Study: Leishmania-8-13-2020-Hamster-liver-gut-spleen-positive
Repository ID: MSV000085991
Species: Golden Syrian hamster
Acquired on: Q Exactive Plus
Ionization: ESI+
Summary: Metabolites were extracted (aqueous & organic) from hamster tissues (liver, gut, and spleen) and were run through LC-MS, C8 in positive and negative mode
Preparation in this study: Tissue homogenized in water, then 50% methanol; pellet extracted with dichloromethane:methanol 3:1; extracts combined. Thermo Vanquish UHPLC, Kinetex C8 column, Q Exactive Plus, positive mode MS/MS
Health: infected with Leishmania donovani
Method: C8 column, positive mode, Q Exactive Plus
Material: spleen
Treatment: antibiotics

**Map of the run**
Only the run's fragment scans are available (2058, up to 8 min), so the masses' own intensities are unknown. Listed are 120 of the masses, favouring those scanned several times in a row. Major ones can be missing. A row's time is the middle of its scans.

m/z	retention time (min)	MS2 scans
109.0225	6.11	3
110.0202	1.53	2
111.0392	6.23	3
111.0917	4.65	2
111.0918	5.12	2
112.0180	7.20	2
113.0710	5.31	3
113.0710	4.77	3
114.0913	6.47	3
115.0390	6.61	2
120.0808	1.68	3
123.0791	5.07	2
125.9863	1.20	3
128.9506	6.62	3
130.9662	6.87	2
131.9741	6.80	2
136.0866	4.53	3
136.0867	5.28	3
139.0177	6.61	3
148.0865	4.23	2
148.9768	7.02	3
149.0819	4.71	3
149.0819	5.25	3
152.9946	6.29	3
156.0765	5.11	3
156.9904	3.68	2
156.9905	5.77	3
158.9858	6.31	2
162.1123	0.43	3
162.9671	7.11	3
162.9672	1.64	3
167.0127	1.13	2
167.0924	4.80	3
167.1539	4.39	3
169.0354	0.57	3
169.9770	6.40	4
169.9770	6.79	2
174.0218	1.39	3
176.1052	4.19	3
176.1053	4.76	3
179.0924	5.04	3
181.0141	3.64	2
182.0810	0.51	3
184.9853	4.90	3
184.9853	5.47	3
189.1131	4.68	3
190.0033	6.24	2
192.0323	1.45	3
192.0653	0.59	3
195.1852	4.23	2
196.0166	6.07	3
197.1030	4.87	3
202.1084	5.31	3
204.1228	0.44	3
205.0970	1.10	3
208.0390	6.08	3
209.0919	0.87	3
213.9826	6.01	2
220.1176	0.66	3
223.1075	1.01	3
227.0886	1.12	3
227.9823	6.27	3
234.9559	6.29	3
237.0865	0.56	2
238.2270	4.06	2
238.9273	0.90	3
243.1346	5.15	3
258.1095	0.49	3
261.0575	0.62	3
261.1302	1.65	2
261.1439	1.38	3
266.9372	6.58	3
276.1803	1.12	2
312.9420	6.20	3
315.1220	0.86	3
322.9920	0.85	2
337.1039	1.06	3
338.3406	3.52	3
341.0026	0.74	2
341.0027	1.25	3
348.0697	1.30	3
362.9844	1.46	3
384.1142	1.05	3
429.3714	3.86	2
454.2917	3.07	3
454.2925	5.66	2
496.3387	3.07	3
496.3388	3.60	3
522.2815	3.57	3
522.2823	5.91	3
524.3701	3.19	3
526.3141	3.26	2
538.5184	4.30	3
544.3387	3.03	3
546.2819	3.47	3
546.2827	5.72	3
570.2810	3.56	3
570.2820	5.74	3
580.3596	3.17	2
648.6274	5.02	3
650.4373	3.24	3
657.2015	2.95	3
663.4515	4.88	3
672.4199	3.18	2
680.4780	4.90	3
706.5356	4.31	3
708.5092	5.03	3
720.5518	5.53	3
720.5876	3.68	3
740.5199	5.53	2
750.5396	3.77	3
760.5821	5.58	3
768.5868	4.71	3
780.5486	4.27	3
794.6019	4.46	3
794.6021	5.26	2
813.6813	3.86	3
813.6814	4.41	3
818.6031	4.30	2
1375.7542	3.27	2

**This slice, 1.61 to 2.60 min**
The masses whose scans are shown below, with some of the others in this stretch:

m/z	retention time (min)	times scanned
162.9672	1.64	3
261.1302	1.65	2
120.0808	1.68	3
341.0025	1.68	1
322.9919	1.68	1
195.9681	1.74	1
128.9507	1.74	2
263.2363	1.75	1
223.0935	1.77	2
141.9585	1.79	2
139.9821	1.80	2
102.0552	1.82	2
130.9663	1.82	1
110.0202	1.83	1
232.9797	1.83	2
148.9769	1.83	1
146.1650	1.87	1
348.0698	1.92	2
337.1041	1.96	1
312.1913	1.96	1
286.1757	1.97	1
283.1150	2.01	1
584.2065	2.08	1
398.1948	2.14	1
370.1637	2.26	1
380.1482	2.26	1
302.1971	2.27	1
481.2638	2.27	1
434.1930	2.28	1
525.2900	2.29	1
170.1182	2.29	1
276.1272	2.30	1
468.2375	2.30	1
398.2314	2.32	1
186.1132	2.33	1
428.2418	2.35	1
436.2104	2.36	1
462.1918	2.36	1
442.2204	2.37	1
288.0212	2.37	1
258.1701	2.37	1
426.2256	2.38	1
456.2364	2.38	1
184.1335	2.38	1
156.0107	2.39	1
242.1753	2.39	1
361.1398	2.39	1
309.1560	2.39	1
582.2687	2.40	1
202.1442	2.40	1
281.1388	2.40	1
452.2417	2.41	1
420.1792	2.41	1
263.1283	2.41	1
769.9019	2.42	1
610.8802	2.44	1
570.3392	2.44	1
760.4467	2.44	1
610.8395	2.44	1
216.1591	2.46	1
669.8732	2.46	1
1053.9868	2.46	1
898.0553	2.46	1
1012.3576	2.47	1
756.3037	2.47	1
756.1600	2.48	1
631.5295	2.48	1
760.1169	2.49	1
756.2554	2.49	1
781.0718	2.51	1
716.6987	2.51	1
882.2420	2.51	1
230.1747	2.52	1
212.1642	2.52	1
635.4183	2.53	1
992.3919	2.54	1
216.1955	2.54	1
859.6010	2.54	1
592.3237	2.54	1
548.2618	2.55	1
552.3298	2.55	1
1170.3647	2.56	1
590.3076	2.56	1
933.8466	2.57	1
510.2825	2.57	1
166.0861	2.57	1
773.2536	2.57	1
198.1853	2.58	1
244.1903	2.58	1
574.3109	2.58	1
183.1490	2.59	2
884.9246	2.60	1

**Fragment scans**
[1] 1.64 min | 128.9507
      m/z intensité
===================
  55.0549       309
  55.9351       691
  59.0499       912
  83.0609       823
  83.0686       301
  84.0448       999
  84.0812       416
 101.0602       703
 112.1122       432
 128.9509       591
No formula scored well. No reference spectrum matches.

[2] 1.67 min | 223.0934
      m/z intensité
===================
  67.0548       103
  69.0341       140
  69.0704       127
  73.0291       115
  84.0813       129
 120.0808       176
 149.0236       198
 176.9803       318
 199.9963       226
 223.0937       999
Low-mass fragments fit 120.0808 C8H10N+, 73.0291 C3H5O2+, 69.0704 C5H9+, 69.0341 C4H5O+, 67.0548 C5H7+. Possible markers: 120.0808 (phenylalanine immonium). No formula scored well. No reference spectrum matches.

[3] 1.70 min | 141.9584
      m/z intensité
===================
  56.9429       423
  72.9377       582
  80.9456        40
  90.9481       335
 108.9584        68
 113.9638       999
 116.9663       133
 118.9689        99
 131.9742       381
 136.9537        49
Likely inorganic or metal-containing ion.

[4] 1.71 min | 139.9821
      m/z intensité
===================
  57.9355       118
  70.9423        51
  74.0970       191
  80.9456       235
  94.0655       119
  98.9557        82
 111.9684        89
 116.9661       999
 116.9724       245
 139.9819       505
Likely inorganic or metal-containing ion.

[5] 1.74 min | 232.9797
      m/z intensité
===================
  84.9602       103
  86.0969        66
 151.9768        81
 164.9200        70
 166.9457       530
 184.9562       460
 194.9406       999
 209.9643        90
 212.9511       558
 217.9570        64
Likely inorganic or metal-containing ion.

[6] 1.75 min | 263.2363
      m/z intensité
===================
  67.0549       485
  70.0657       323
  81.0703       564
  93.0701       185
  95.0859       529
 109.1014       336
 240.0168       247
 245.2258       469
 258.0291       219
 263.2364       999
Low-mass fragments fit 109.1014 C8H13+, 95.0859 C7H11+, 93.0701 C7H9+, 81.0703 C6H9+, 67.0549 C5H7+. No formula scored well. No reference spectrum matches.

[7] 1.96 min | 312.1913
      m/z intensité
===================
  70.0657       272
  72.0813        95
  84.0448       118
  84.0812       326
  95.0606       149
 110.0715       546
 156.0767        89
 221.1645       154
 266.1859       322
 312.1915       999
Likely formula C15H25N3O4 ([M+H]+, ion C15H26N3O4+). Likely class: Carboxylic acids and derivatives.
Ranked candidates for C15H25N3O4 [M+H]+: 10% O=C(CCCCCCCCO)NC(Cc1cnc[nH]1)C(=O)O (in silico) | 7% CCCCCCCC(O)C(=O)NC(Cc1cnc[nH]1)C(=O)O (in silico) | 4% CCCCCC1OC(O)CC1n1cnc(CC(N)C(=O)O)c1 | 79% something else

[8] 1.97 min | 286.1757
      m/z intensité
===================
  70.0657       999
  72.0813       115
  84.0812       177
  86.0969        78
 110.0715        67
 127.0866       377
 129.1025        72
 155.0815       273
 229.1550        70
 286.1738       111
Likely formula C13H23N3O4 ([M+H]+, ion C13H24N3O4+).
Ranked candidates for C13H23N3O4 [M+H]+: 16% Gly-Pro-Ile, CCC(C)C(NC(=O)C1CCCN1C(=O)CN)C(=O)O | 10% Gly-Pro-Leu, CC(C)CC(NC(=O)C1CCCN1C(=O)CN)C(=O)O | 74% something else

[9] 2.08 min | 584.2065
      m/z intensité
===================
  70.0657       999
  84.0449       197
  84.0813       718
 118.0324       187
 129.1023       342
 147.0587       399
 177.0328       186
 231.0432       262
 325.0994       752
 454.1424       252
Tentative composition C21H38N5O10S2+.
Ranked candidates for C21H37N5O10S2 [M+H]+: 16% CC(C)(CO)C(O)C(=O)NCCC(=O)NCCSSCC(NC(=O)CCC(N)C(=O)O)C(=O)NCC(=O)O (in silico) | 84% something else

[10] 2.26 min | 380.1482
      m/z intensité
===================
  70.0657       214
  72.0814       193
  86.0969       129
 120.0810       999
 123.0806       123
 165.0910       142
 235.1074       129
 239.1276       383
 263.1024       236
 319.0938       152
Low-mass fragments fit 120.0810 C8H10N+, 86.0969 C5H12N+, 72.0814 C4H10N+, 70.0657 C4H8N+. Possible markers: 120.0810 (phenylalanine immonium), 70.0657 (proline immonium). Tentative formulas, best first: C14H26N3O7S+, score 0.24. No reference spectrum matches.

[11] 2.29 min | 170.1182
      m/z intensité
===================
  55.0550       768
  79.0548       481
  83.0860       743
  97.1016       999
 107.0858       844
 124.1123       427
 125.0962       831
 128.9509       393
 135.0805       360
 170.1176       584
Composition C9H16NO2+; not identified further.

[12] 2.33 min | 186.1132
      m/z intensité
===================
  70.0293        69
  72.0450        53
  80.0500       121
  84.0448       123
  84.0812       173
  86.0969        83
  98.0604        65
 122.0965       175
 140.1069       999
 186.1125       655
Composition C9H16NO3+; not identified further. Likely class: Carboxylic acids and derivatives.

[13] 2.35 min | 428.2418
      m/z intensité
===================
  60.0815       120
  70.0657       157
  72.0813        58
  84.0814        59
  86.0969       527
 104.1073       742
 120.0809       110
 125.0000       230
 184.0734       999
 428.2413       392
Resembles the [M+H]+ spectrum of LPC 10:0 (m/z 412.2459); the precursor differs by +O. (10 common, 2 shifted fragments) Likely C18H38NO8P, observed as [M+H]+. Probably an extra oxygen (hydroxylated or oxidized form); the site is not known. The scaffold is a hypothesis.

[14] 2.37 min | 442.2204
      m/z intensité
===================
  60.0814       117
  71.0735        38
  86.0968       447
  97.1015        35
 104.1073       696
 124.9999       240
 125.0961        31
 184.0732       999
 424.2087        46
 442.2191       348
Likely formula C18H36NO9P ([M+H]+, ion C18H37NO9P+). Likely class: Glycerophospholipids.

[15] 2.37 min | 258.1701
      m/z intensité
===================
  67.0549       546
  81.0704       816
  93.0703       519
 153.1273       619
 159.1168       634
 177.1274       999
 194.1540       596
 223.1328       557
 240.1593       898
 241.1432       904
Composition C13H24NO4+; not identified further.

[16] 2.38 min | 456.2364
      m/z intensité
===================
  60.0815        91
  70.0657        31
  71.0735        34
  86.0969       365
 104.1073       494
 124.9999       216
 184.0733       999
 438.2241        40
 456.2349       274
Likely formula C19H38NO9P ([M+H]+, ion C19H39NO9P+). Likely class: Glycerophospholipids.
Ranked candidates for C19H38NO9P [M+H]+: 13% CCOC(=O)CCCCCCCC(=O)OCC(O)COP(=O)([O-])OCC[N+](C)(C)C (in silico) | 87% something else

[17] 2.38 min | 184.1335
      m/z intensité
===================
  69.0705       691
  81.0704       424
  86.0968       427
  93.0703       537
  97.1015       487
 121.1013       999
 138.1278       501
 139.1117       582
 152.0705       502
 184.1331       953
Composition C10H18NO2+; not identified further.

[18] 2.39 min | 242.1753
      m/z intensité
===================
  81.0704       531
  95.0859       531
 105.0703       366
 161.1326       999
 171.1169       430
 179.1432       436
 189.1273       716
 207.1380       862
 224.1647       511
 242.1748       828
Composition C13H24NO3+; not identified further.

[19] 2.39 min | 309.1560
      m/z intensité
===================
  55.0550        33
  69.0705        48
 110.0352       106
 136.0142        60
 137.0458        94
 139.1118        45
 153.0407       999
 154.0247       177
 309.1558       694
Low-mass fragments fit 110.0352 C4H4N3O+. Tentative formulas, best first: C14H21N4O4+, score 0.52. Top candidate: [M+H]+ of C14H20N4O4. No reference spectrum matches.

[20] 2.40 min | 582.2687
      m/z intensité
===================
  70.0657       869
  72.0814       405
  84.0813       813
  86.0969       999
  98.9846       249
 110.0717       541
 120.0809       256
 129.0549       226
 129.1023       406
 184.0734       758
Low-mass fragments fit 110.0717 C5H8N3+, 86.0969 C5H12N+, 84.0813 C5H10N+, 72.0814 C4H10N+, 70.0657 C4H8N+. Possible markers: 110.0717 (histidine immonium), 84.0813 (lysine or pipecolate immonium), 70.0657 (proline immonium). No formula scored well. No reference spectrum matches.

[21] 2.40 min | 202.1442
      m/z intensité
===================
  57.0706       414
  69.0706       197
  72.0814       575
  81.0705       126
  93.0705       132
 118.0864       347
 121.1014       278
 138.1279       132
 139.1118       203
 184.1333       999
Neutral losses: CH2O2 + H2O to 138.1279. Tentatively 10-amino-10-oxodecanoic acid, NC(=O)CCCCCCCCC(=O)O (C10H19NO3, [M+H]+). Likely class: Fatty Acyls.
Ranked candidates for C10H19NO3 [M+H]+: 57% 10-amino-10-oxodecanoic acid, NC(=O)CCCCCCCCC(=O)O | 8% 8-amino-3,6-dimethyl-8-oxooctanoic acid, CC(CCC(C)CC(=O)O)CC(N)=O | 35% something else

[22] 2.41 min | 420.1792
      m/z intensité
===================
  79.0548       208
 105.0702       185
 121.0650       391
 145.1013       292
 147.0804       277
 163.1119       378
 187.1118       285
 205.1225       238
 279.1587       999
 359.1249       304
Formula only (level 4): ion C25H26NO5+; adduct uncertain.

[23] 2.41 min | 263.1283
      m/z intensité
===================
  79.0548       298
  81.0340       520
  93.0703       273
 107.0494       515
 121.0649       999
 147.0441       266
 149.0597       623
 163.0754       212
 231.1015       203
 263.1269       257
Composition C15H19O4+; not identified further.

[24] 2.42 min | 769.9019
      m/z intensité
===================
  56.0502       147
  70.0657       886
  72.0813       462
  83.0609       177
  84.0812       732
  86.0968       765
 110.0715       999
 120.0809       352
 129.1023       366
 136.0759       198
Low-mass fragments fit 110.0715 C5H8N3+, 86.0968 C5H12N+, 84.0812 C5H10N+, 72.0813 C4H10N+, 70.0657 C4H8N+. Possible markers: 110.0715 (histidine immonium), 86.0968 (leucine or isoleucine immonium), 84.0812 (lysine or pipecolate immonium). No formula scored well. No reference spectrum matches.

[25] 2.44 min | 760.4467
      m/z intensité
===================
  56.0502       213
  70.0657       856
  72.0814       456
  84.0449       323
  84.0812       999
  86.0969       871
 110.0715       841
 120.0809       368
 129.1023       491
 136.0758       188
Low-mass fragments fit 110.0715 C5H8N3+, 86.0969 C5H12N+, 84.0812 C5H10N+, 72.0814 C4H10N+, 70.0657 C4H8N+. Possible markers: 110.0715 (histidine immonium), 86.0969 (leucine or isoleucine immonium), 84.0812 (lysine or pipecolate immonium). No formula scored well. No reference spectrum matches.

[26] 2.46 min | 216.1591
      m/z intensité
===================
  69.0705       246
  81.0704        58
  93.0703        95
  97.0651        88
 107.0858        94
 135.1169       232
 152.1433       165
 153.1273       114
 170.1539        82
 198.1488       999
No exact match. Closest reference: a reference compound, CCCC(C)CC(CN)CC(=O)O ([M+H]+ 188.1645), shifted by +27.9949 (+CO). 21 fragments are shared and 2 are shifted. Likely C11H21NO3, observed as [M+H]+. The link is tentative.

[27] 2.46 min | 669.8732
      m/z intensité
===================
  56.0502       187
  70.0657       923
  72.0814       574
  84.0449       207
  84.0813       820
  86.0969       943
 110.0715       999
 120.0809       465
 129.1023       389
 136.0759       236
Low-mass fragments fit 110.0715 C5H8N3+, 86.0969 C5H12N+, 84.0813 C5H10N+, 72.0814 C4H10N+, 70.0657 C4H8N+. Possible markers: 110.0715 (histidine immonium), 86.0969 (leucine or isoleucine immonium), 84.0813 (lysine or pipecolate immonium). No formula scored well. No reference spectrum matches.

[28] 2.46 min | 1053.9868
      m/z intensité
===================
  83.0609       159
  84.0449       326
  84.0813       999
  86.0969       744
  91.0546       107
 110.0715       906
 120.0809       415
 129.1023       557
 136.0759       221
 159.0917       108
Low-mass fragments fit 120.0809 C8H10N+, 110.0715 C5H8N3+, 86.0969 C5H12N+, 84.0813 C5H10N+, 84.0449 C4H6NO+. Possible markers: 120.0809 (phenylalanine immonium), 110.0715 (histidine immonium), 86.0969 (leucine or isoleucine immonium). No formula scored well. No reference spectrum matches.

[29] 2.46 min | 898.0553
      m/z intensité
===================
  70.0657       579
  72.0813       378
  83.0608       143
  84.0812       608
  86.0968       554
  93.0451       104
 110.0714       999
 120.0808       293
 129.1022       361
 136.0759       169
Low-mass fragments fit 110.0714 C5H8N3+, 86.0968 C5H12N+, 84.0812 C5H10N+, 72.0813 C4H10N+, 70.0657 C4H8N+. Possible markers: 110.0714 (histidine immonium), 86.0968 (leucine or isoleucine immonium), 84.0812 (lysine or pipecolate immonium). No formula scored well. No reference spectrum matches.

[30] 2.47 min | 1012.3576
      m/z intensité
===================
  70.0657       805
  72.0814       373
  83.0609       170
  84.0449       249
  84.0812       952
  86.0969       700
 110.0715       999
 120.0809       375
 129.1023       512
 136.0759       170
Low-mass fragments fit 120.0809 C8H10N+, 110.0715 C5H8N3+, 86.0969 C5H12N+, 84.0812 C5H10N+, 70.0657 C4H8N+. Possible markers: 120.0809 (phenylalanine immonium), 110.0715 (histidine immonium), 86.0969 (leucine or isoleucine immonium). No formula scored well. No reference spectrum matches.

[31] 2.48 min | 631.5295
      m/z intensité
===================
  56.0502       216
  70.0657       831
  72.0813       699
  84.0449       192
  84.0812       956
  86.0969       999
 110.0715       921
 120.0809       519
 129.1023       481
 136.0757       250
Low-mass fragments fit 110.0715 C5H8N3+, 86.0969 C5H12N+, 84.0812 C5H10N+, 72.0813 C4H10N+, 70.0657 C4H8N+. Possible markers: 110.0715 (histidine immonium), 84.0812 (lysine or pipecolate immonium), 70.0657 (proline immonium). No formula scored well. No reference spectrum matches.

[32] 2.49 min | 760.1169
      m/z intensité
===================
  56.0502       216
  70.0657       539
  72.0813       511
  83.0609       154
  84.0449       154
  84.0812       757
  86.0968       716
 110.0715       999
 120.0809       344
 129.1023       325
Low-mass fragments fit 110.0715 C5H8N3+, 86.0968 C5H12N+, 84.0812 C5H10N+, 72.0813 C4H10N+, 70.0657 C4H8N+. Possible markers: 110.0715 (histidine immonium), 86.0968 (leucine or isoleucine immonium), 84.0812 (lysine or pipecolate immonium). No formula scored well. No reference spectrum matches.

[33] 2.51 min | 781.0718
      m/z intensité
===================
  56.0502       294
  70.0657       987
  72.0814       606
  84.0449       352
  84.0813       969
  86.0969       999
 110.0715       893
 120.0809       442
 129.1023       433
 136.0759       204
Low-mass fragments fit 110.0715 C5H8N3+, 86.0969 C5H12N+, 84.0813 C5H10N+, 72.0814 C4H10N+, 70.0657 C4H8N+. Possible markers: 110.0715 (histidine immonium), 86.0969 (leucine or isoleucine immonium), 84.0813 (lysine or pipecolate immonium). No formula scored well. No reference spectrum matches.

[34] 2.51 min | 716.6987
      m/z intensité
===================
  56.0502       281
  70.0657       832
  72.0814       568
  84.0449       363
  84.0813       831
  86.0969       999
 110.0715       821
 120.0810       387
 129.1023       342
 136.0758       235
Low-mass fragments fit 110.0715 C5H8N3+, 86.0969 C5H12N+, 84.0813 C5H10N+, 72.0814 C4H10N+, 70.0657 C4H8N+. Possible markers: 110.0715 (histidine immonium), 86.0969 (leucine or isoleucine immonium), 84.0813 (lysine or pipecolate immonium). Tentative formulas, best first: C46H90N3O2+, score 0.09. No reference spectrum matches.

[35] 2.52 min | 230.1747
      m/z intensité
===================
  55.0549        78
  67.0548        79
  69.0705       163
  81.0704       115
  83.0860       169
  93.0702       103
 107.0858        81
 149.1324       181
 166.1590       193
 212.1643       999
Likely formula C12H23NO3 ([M+H]+, ion C12H24NO3+). Likely class: Fatty Acyls.
Ranked candidates for C12H23NO3 [M+H]+: 21% 12-amino-12-oxododecanoic acid, NC(=O)CCCCCCCCCCC(=O)O (in silico) | 79% something else

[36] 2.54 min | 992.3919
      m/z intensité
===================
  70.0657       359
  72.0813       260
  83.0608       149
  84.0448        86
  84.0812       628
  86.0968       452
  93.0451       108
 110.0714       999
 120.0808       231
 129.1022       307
Low-mass fragments fit 110.0714 C5H8N3+, 86.0968 C5H12N+, 84.0812 C5H10N+, 72.0813 C4H10N+, 70.0657 C4H8N+. Possible markers: 110.0714 (histidine immonium), 86.0968 (leucine or isoleucine immonium), 84.0812 (lysine or pipecolate immonium). No formula scored well. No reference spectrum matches.

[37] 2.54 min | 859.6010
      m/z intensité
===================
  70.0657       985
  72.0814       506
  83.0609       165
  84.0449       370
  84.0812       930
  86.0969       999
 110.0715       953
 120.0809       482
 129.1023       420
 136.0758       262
Low-mass fragments fit 110.0715 C5H8N3+, 86.0969 C5H12N+, 84.0812 C5H10N+, 72.0814 C4H10N+, 70.0657 C4H8N+. Possible markers: 110.0715 (histidine immonium), 86.0969 (leucine or isoleucine immonium), 84.0812 (lysine or pipecolate immonium). No formula scored well. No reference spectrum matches.

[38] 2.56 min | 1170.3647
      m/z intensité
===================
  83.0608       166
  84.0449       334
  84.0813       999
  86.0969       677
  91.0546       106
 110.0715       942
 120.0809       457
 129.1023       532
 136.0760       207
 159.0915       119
Low-mass fragments fit 120.0809 C8H10N+, 110.0715 C5H8N3+, 86.0969 C5H12N+, 84.0813 C5H10N+, 84.0449 C4H6NO+. Possible markers: 120.0809 (phenylalanine immonium), 110.0715 (histidine immonium), 84.0813 (lysine or pipecolate immonium). No formula scored well. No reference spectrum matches.

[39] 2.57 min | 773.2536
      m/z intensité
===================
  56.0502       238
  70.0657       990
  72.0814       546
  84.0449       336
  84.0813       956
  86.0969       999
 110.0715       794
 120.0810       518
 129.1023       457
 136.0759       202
Low-mass fragments fit 110.0715 C5H8N3+, 86.0969 C5H12N+, 84.0813 C5H10N+, 72.0814 C4H10N+, 70.0657 C4H8N+. Possible markers: 110.0715 (histidine immonium), 84.0813 (lysine or pipecolate immonium), 70.0657 (proline immonium). No formula scored well. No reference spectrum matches.

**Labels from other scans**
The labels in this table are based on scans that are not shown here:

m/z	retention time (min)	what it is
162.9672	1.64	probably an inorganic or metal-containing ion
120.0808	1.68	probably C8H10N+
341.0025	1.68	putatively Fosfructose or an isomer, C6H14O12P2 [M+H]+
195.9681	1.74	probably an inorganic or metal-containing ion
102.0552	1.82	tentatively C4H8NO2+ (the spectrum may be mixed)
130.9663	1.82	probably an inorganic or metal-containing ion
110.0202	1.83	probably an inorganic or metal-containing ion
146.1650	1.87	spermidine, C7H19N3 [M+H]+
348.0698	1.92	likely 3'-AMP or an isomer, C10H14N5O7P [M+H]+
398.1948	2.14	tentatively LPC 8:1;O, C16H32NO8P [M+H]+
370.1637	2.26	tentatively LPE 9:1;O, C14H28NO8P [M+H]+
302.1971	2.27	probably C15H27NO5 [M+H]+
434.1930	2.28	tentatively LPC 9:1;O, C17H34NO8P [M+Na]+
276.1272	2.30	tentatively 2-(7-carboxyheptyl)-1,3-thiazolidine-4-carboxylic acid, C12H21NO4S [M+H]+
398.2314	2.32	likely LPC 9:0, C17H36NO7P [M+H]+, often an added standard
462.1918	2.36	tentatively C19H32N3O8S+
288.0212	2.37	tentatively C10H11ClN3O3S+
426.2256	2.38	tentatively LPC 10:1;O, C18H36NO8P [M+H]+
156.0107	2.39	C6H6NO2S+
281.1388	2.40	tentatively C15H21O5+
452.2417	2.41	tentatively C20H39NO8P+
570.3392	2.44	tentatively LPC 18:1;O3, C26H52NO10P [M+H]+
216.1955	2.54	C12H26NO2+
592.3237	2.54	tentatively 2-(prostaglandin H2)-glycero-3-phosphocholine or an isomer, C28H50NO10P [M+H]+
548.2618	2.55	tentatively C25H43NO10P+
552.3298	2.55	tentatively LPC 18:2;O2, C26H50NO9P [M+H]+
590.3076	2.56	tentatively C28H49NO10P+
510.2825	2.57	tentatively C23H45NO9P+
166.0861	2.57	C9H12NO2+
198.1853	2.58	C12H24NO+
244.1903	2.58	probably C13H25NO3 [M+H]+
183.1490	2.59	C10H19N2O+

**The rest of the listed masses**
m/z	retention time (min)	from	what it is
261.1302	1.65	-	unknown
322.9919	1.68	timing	probably [M+H-H2O]+ of the molecule that gives 341.0025 (putatively Fosfructose or an isomer)
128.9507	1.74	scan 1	unknown
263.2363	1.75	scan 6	unknown
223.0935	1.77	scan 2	unknown
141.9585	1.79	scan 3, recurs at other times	probably an inorganic or metal-containing ion (perhaps background, or a peak's tail)
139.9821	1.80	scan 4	probably an inorganic or metal-containing ion
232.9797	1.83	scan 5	probably an inorganic or metal-containing ion
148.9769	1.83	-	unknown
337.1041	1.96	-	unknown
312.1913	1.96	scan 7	probably C15H25N3O4 [M+H]+
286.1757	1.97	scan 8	probably C13H23N3O4 [M+H]+
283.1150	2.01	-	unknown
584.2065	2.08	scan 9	tentatively C21H38N5O10S2+
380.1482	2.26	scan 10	unknown
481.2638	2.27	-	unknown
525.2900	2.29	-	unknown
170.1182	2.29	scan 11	C9H16NO2+
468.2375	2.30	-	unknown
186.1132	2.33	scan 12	C9H16NO3+
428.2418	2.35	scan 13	probably C18H38NO8P [M+H]+
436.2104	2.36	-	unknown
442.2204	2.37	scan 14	probably C18H36NO9P [M+H]+
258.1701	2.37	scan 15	C13H24NO4+
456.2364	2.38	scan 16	probably C19H38NO9P [M+H]+
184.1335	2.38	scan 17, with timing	probably [M+H-H2O]+ of the molecule that gives 202.1442 (tentatively 10-amino-10-oxodecanoic acid)
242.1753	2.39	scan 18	C13H24NO3+
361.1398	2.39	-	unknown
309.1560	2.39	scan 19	unknown
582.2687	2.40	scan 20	unknown
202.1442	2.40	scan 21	tentatively 10-amino-10-oxodecanoic acid, C10H19NO3 [M+H]+
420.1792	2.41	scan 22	C25H26NO5+
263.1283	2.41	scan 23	C15H19O4+
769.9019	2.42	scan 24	unknown
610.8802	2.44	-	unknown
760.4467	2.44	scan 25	unknown
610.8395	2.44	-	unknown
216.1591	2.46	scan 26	probably C11H21NO3 [M+H]+
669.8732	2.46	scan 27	unknown
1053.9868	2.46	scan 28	unknown
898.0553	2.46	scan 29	unknown
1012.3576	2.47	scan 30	unknown
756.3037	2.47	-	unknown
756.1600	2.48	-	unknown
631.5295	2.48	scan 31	unknown
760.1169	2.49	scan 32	unknown
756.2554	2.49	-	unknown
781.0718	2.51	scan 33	unknown
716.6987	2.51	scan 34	unknown
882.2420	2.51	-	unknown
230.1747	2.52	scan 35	probably C12H23NO3 [M+H]+
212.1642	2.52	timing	probably [M+H-H2O]+ of the molecule that gives 230.1747 (C12H23NO3)
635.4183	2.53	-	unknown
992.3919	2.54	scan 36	unknown
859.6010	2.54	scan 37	unknown
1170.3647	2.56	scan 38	unknown
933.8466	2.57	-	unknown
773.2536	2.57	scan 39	unknown
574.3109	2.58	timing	probably [M+Na]+ of the molecule that gives 552.3298 (tentatively LPC 18:2;O2)
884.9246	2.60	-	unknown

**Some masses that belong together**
- At 1.68 min, 2 masses probably come from one molecule, putatively Fosfructose or an isomer (C6H14O12P2): 341.0025 [M+H]+ and 322.9919 [M+H-H2O]+.
- At 2.40 min, 2 masses probably come from one molecule, tentatively 10-amino-10-oxodecanoic acid (C10H19NO3): 202.1442 [M+H]+ and 184.1335 [M+H-H2O]+.
- At 2.52 min, 2 masses probably come from one molecule, C12H23NO3: 230.1747 [M+H]+ and 212.1642 [M+H-H2O]+.
- At 2.55 min, 2 masses probably come from one molecule, tentatively LPC 18:2;O2 (C26H50NO9P): 552.3298 [M+H]+ and 574.3109 [M+Na]+.